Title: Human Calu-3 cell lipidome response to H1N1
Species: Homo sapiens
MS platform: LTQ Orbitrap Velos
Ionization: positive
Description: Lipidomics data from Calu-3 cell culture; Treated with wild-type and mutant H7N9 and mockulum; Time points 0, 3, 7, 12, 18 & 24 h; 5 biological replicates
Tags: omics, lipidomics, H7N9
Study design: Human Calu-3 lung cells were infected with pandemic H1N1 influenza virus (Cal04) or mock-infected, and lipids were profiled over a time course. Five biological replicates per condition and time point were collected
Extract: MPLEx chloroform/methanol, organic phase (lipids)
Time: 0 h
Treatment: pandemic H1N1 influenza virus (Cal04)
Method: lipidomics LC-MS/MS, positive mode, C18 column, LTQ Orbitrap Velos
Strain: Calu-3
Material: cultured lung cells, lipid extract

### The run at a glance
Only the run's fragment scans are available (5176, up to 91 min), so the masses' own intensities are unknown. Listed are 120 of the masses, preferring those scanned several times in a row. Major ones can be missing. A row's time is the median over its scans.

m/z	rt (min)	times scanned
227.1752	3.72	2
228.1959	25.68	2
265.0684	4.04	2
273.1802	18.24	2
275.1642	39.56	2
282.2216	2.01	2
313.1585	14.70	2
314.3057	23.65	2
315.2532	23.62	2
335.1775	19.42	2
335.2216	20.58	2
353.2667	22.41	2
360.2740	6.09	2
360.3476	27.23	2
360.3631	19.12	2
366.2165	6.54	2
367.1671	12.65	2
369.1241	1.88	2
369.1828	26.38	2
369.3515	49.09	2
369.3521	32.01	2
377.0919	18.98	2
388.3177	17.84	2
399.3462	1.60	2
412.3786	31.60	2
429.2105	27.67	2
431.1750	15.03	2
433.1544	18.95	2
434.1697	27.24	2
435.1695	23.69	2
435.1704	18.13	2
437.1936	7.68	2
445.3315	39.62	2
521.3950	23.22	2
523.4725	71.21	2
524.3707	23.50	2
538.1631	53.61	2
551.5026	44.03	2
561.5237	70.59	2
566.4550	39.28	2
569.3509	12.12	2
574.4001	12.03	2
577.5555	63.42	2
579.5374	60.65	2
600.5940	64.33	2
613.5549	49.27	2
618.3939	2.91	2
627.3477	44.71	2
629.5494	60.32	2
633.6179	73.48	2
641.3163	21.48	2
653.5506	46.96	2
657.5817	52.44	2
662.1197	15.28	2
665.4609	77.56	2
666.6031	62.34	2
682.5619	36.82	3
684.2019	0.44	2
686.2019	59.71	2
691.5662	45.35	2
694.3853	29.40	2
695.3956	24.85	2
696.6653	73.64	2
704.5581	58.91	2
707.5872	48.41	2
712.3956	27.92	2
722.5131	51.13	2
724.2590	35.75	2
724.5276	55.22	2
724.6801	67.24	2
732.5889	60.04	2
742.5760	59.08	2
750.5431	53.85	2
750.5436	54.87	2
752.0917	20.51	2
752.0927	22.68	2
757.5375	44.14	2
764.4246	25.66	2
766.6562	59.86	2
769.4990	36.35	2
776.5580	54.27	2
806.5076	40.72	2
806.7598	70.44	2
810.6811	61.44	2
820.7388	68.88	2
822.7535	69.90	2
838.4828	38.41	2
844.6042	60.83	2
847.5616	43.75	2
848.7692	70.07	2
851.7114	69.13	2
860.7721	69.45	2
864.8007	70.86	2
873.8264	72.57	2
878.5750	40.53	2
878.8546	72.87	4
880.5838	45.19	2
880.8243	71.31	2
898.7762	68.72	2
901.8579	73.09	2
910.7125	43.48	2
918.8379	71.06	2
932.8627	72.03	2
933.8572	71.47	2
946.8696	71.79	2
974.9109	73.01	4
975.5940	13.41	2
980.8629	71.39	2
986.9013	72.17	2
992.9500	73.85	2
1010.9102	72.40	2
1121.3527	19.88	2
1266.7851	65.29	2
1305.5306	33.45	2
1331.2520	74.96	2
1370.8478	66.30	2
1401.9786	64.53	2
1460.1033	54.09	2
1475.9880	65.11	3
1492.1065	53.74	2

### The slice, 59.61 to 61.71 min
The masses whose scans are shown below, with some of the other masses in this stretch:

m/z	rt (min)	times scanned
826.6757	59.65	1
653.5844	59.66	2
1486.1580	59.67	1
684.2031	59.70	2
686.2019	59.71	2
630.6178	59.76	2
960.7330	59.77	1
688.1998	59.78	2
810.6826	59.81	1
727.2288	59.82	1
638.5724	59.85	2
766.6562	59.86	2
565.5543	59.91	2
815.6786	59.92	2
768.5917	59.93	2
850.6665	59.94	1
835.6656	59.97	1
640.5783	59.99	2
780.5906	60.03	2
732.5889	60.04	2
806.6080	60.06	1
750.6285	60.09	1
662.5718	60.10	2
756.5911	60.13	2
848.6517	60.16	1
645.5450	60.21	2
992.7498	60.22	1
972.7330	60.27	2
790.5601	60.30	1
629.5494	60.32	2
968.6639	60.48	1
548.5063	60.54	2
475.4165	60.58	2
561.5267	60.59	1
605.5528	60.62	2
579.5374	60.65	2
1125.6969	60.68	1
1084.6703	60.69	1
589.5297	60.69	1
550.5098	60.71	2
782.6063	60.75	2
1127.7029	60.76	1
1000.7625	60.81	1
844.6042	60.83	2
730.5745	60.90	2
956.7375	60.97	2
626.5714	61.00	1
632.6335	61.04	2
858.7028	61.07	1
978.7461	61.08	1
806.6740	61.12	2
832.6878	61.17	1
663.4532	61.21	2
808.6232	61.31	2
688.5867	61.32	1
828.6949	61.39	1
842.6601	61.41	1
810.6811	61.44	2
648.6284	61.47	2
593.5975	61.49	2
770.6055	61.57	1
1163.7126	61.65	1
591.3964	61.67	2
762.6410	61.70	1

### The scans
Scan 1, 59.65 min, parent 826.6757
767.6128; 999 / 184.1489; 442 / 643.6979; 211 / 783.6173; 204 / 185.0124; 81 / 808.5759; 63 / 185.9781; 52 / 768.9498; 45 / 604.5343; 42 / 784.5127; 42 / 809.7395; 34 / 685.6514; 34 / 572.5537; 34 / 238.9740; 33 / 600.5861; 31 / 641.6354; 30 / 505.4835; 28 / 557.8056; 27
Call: Ion formula probably C48H92NO9+. This ion alone may not settle the call. Much of the strong signal is not assigned to this ion.

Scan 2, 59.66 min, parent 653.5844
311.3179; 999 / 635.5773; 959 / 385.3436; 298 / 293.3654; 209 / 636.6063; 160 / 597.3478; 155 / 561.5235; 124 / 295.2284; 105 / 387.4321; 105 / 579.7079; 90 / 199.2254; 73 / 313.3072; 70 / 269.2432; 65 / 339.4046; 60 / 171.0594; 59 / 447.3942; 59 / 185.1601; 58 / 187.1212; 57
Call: Ion formula probably C39H77N2O5+. This ion alone may not settle the call.

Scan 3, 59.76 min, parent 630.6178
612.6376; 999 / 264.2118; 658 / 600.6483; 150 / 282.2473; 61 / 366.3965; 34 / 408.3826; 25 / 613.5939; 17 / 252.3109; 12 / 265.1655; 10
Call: Composition C42H80NO2+; not identified further. This scan alone may not settle the call. Much of the strong signal is not assigned to this ion.

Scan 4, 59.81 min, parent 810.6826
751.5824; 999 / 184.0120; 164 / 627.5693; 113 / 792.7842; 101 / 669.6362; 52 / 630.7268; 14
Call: Ion formula probably C48H92NO8+. Much of the strong signal is not assigned to this ion.

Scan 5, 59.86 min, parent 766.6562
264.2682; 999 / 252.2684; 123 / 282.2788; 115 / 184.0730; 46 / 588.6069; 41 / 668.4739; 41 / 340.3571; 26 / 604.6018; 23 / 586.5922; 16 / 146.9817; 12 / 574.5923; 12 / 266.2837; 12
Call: Ion C46H88NO7+, likely [M+H-H2O]+ of C46H89NO8; structure open.
Peak formulas, by exact mass:
  588.6069 C40H78NO+
  282.2788 C18H36NO+
  264.2682 C18H34N+
  252.2684 C17H34N+

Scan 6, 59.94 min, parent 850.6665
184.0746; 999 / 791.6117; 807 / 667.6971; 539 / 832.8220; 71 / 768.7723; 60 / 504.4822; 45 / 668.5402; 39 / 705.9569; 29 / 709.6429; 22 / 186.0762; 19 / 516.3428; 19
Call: [M+H]+ of PC O-42:5, C50H92NO7P (rule-based lipid annotation). Only the total of carbons and double bonds is known.

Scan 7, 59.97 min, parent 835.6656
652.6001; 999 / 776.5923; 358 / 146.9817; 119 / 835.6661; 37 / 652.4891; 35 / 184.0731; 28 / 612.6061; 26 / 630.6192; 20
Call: [M+Na]+ of SM 42:2;O2, C47H93N2O6P.
Peak formulas, by exact mass:
  835.6661 C47H93N2NaO6P+ (precursor)
  776.5923 C44H84NNaO6P+ loss of C3H9N
  146.9817 C2H5NaO4P+

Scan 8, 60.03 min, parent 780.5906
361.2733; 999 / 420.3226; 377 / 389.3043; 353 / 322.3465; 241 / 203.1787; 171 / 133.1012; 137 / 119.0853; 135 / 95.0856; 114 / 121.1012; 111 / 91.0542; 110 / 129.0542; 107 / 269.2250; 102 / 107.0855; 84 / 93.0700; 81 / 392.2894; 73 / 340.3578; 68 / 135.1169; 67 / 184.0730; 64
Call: Composition C45H83NO7P+; not identified further. Likely class: Glycerophospholipids.
Peak formulas, by exact mass:
  420.3226 C22H47NO4P+
  389.3043 C25H41O3+
  361.2733 C23H37O3+
  340.3578 C22H46NO+
  322.3465 C22H44N+
  203.1787 C15H23+
  184.0730 C5H15NO4P+
  135.1169 C10H15+
  133.1012 C10H13+
  129.0542 C6H9O3+
  121.1012 C9H13+
  119.0853 C9H11+
  107.0855 C8H11+
  95.0856 C7H11+
  93.0700 C7H9+
  91.0542 C7H7+

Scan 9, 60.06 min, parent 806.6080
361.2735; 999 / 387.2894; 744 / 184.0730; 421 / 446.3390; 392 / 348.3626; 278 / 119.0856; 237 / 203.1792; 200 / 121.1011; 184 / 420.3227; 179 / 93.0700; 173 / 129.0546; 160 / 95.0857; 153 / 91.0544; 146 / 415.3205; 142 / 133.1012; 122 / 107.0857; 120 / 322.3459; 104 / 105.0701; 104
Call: Composition C47H85NO7P+; not identified further.
Peak formulas, by exact mass:
  446.3390 C24H49NO4P+
  420.3227 C22H47NO4P+
  415.3205 C27H43O3+
  387.2894 C25H39O3+
  361.2735 C23H37O3+
  348.3626 C24H46N+
  322.3459 C22H44N+
  203.1792 C15H23+
  184.0730 C5H15NO4P+
  133.1012 C10H13+
  129.0546 C6H9O3+
  121.1011 C9H13+
  119.0856 C9H11+
  107.0857 C8H11+
  105.0701 C8H9+
  95.0857 C7H11+
  93.0700 C7H9+
  91.0544 C7H7+

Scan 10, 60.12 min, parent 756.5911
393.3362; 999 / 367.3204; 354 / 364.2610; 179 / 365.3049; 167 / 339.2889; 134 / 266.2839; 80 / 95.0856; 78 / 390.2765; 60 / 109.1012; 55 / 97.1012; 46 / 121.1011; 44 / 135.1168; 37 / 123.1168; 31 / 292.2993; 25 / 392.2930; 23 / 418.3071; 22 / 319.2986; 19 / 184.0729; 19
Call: Composition C43H83NO7P+; not identified further.
Peak formulas, by exact mass:
  393.3362 C25H45O3+
  390.2765 C20H41NO4P+
  367.3204 C23H43O3+
  365.3049 C23H41O3+
  364.2610 C18H39NO4P+
  339.2889 C21H39O3+
  266.2839 C18H36N+
  121.1011 C9H13+
  109.1012 C8H13+
  97.1012 C7H13+
  95.0856 C7H11+

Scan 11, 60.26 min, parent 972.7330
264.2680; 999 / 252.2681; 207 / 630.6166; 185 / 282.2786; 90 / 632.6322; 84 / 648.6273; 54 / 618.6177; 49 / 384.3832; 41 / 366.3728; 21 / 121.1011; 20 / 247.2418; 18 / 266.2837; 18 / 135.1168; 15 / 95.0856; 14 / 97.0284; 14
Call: Ion C54H102NO13+, likely [M+H]+ of C54H101NO13; structure open. Likely class: Sphingolipids.
Peak formulas, by exact mass:
  648.6273 C42H82NO3+
  632.6322 C42H82NO2+
  630.6166 C42H80NO2+
  618.6177 C41H80NO2+
  384.3832 C24H50NO2+
  282.2786 C18H36NO+
  264.2680 C18H34N+
  252.2681 C17H34N+

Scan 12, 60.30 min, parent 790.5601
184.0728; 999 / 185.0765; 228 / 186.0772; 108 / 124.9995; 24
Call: Ion C42H81NO10P+, likely [M+H]+ of C42H80NO10P; structure open.
Peak formulas, by exact mass:
  184.0728 C5H15NO4P+

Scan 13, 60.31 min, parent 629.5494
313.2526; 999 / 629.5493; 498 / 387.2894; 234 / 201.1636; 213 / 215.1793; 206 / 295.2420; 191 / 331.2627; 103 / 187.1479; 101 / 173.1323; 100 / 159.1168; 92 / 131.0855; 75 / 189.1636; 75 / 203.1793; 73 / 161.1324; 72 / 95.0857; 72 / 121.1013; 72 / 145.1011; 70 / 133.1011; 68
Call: Composition C41H73O4+; not identified further. Likely class: Glycerolipids.
Peak formulas, by exact mass:
  629.5493 C41H73O4+ (precursor)
  387.2894 C25H39O3+
  331.2627 C22H35O2+
  313.2526 C22H33O+
  295.2420 C22H31+
  215.1793 C16H23+
  203.1793 C15H23+
  201.1636 C15H21+
  189.1636 C14H21+
  187.1479 C14H19+
  173.1323 C13H17+
  161.1324 C12H17+
  159.1168 C12H15+
  145.1011 C11H13+
  133.1011 C10H13+
  131.0855 C10H11+
  121.1013 C9H13+
  95.0857 C7H11+

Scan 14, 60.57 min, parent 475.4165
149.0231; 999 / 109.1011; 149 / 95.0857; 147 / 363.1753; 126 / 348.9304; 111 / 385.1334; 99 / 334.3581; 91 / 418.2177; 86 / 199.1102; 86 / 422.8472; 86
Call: Fragments with one fitting formula: 109.1011 C8H13+, 95.0857 C7H11+.

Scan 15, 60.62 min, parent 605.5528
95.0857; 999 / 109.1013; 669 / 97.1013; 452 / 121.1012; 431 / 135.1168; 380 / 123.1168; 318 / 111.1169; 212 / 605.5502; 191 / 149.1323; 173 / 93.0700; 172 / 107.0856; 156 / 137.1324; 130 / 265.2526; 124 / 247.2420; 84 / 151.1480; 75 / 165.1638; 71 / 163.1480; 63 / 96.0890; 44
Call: Composition C39H73O4+; not identified further.
Peak formulas, by exact mass:
  605.5502 C39H73O4+ (precursor)
  265.2526 C18H33O+
  247.2420 C18H31+
  165.1638 C12H21+
  163.1480 C12H19+
  151.1480 C11H19+
  149.1323 C11H17+
  137.1324 C10H17+
  135.1168 C10H15+
  123.1168 C9H15+
  121.1012 C9H13+
  111.1169 C8H15+
  109.1013 C8H13+
  107.0856 C8H11+
  97.1013 C7H13+
  95.0857 C7H11+
  93.0700 C7H9+

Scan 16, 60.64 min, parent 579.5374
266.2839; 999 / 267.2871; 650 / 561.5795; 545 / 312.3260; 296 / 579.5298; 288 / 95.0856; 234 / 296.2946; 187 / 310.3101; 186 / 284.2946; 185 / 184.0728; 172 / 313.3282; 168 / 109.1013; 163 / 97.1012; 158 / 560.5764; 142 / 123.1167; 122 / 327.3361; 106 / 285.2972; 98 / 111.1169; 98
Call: Ion formula probably C37H71O4+. This scan alone may not settle the call. Much of the strong signal is not assigned to this ion.

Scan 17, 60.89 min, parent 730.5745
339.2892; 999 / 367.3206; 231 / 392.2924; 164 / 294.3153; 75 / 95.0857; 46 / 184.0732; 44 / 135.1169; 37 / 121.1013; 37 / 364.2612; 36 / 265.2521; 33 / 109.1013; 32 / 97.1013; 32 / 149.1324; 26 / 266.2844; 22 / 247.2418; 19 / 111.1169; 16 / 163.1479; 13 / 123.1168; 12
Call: Composition C41H81NO7P+; not identified further.
Peak formulas, by exact mass:
  392.2924 C20H43NO4P+
  367.3206 C23H43O3+
  339.2892 C21H39O3+
  294.3153 C20H40N+
  184.0732 C5H15NO4P+
  95.0857 C7H11+

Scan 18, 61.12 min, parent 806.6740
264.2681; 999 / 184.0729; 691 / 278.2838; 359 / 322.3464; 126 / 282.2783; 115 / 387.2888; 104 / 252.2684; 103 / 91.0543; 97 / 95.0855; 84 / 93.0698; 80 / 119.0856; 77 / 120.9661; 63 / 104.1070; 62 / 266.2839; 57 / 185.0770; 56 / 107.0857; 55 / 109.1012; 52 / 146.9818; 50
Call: Fragments with one fitting formula: 119.0856 C9H11+, 109.1012 C8H13+, 107.0857 C8H11+, 104.1070 C5H14NO+, 95.0855 C7H11+, 93.0698 C7H9+, 91.0543 C7H7+.

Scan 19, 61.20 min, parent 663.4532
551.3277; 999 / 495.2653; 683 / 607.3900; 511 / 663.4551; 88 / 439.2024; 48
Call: [M+H]+ of C42H63O4P, probably Tris(2,4-di-tert-butylphenyl)phosphate, CC(C)(C)c1ccc(OP(=O)(Oc2ccc(C(C)(C)C)cc2C(C)(C)C)Oc2ccc(C(C)(C)C)cc2C(C)(C)C)c(C(C)(C)C)c1. Likely class: Organic phosphoric acids and derivatives.
Peak formulas, by exact mass:
  663.4551 C42H64O4P+ (precursor)
  607.3900 C38H56O4P+ loss of C4H8
  551.3277 C34H48O4P+
  495.2653 C30H40O4P+
  439.2024 C26H32O4P+
Candidates for C42H63O4P [M+H]+, with the chance of each:
  Tris(2,4-di-tert-butylphenyl)phosphate, CC(C)(C)c1ccc(OP(=O)(Oc2ccc(C(C)(C)C)cc2C(C)(C)C)Oc2ccc(C(C)(C)C)cc2C(C)(C)C)c(C(C)(C)C)c1 0.80
  tris(3,5-ditert-butylphenyl) phosphate, CC(C)(C)c1cc(OP(=O)(Oc2cc(C(C)(C)C)cc(C(C)(C)C)c2)Oc2cc(C(C)(C)C)cc(C(C)(C)C)c2)cc(C(C)(C)C)c1 0.04
  something else 0.16

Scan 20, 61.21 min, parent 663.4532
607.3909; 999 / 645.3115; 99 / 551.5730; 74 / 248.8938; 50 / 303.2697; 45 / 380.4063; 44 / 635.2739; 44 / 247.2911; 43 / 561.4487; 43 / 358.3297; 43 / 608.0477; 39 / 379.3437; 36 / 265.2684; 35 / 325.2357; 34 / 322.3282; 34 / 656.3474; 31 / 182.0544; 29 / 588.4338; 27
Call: Ion C42H64O4P+, likely [M+H]+ of C42H63O4P; structure open. Likely class: Organic phosphoric acids and derivatives.
Peak formulas, by exact mass:
  607.3909 C38H56O4P+ loss of C4H8

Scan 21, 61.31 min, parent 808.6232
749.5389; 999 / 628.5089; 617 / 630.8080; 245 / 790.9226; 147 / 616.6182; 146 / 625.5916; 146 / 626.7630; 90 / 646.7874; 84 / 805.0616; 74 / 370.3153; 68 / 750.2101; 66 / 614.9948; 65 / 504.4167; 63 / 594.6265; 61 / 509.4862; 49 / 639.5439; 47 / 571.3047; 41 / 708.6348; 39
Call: Composition C47H87NO7P+; not identified further. This scan alone may not settle the call.

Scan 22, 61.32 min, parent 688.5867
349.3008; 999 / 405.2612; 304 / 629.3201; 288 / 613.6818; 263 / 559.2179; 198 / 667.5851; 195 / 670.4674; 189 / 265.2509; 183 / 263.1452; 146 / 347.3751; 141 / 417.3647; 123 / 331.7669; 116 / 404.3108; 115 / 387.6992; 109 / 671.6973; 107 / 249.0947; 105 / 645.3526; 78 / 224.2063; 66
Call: Composition C43H78NO5+; not identified further. This scan alone may not settle the call.

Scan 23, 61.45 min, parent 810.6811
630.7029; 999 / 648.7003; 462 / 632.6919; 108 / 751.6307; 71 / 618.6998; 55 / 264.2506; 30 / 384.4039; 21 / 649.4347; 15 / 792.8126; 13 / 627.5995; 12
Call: A weak lead: HexCer 42:2;O2, C48H91NO8, [M+H]+. This scan alone may not settle the call.
Peak formulas, by exact mass:
  648.7003 C44H90NO+

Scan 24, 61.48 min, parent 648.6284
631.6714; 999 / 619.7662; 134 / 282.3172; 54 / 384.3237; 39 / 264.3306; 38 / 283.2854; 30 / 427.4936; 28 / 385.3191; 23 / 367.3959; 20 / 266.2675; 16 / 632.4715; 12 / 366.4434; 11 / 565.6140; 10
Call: Composition C42H82NO3+; not identified further. This scan alone may not settle the call. Much of the strong signal is not assigned to this ion.

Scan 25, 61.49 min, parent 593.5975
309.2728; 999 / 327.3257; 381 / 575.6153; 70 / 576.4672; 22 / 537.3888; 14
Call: Ion formula probably C38H77N2O2+. Much of the strong signal is not assigned to this ion.

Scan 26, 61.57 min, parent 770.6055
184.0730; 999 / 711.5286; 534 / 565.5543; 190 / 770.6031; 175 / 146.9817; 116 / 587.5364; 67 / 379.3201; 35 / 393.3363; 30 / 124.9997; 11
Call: Ion formula probably C42H86NNaO7P+. Likely class: Glycerophospholipids.
Peak formulas, by exact mass:
  770.6031 C42H86NNaO7P+ (precursor)
  711.5286 C39H77NaO7P+ loss of C3H9N
  587.5364 C37H72NaO3+
  565.5543 C37H73O3+
  146.9817 C2H5NaO4P+

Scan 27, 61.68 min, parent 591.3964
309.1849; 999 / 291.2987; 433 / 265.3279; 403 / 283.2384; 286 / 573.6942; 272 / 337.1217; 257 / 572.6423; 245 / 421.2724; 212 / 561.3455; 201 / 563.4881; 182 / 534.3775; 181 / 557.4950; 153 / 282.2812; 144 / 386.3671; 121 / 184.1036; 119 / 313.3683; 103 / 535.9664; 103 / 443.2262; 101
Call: Composition C38H56O3P+; not identified further. This scan alone may not settle the call.

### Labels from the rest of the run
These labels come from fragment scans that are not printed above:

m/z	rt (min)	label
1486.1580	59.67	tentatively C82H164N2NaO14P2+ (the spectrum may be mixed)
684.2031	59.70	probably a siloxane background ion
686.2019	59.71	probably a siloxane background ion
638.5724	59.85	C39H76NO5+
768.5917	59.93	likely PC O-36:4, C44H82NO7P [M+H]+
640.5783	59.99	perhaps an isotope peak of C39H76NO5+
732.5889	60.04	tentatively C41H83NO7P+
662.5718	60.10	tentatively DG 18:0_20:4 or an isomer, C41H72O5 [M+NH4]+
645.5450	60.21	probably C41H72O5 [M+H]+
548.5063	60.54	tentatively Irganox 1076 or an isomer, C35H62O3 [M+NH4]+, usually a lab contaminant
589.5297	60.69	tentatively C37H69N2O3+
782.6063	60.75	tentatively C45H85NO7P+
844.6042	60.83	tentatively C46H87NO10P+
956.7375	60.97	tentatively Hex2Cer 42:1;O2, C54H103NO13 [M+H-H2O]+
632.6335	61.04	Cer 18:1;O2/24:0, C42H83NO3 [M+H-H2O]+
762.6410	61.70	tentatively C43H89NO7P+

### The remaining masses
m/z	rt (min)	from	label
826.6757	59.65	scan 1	tentatively C48H92NO9+ (the spectrum may be mixed)
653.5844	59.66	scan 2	tentatively C39H77N2O5+
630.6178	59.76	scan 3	probably C42H80NO2+ (the spectrum may be mixed)
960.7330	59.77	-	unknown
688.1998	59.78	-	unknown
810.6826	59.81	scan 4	tentatively C48H92NO8+ (the spectrum may be mixed)
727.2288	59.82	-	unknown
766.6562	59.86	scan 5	probably C46H89NO8 [M+H-H2O]+
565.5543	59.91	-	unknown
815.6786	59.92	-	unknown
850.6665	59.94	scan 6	PC O-42:5, C50H92NO7P [M+H]+
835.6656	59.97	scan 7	SM 42:2;O2, C47H93N2O6P [M+Na]+
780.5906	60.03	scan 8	C45H83NO7P+
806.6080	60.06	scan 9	C47H85NO7P+
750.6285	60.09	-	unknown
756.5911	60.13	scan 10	C43H83NO7P+
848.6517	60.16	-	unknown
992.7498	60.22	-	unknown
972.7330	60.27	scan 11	probably C54H101NO13 [M+H]+
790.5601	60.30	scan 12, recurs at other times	probably C42H80NO10P [M+H]+ (perhaps background, or a peak's tail)
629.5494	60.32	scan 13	C41H73O4+
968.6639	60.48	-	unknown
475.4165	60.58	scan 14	unknown
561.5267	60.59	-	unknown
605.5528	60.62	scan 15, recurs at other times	C39H73O4+ (perhaps background, or a peak's tail)
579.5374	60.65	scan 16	tentatively C37H71O4+ (the spectrum may be mixed)
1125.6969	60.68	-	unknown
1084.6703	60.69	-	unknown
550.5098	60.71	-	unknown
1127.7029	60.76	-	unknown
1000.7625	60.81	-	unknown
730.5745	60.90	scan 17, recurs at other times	C41H81NO7P+ (perhaps background, or a peak's tail)
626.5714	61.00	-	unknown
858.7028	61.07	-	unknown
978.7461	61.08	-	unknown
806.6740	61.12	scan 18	unknown
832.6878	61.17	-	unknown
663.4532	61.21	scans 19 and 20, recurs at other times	likely Tris(2,4-di-tert-butylphenyl)phosphate, C42H63O4P [M+H]+, usually a lab contaminant (perhaps background, or a peak's tail)
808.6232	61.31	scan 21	probably C47H87NO7P+
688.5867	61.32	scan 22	probably C43H78NO5+
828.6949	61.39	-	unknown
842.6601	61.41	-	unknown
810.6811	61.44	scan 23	tentatively HexCer 42:2;O2, C48H91NO8 [M+H]+
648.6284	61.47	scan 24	probably C42H82NO3+ (the spectrum may be mixed)
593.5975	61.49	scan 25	tentatively C38H77N2O2+ (the spectrum may be mixed)
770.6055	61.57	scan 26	tentatively C42H86NNaO7P+
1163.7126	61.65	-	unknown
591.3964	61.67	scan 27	probably C38H56O3P+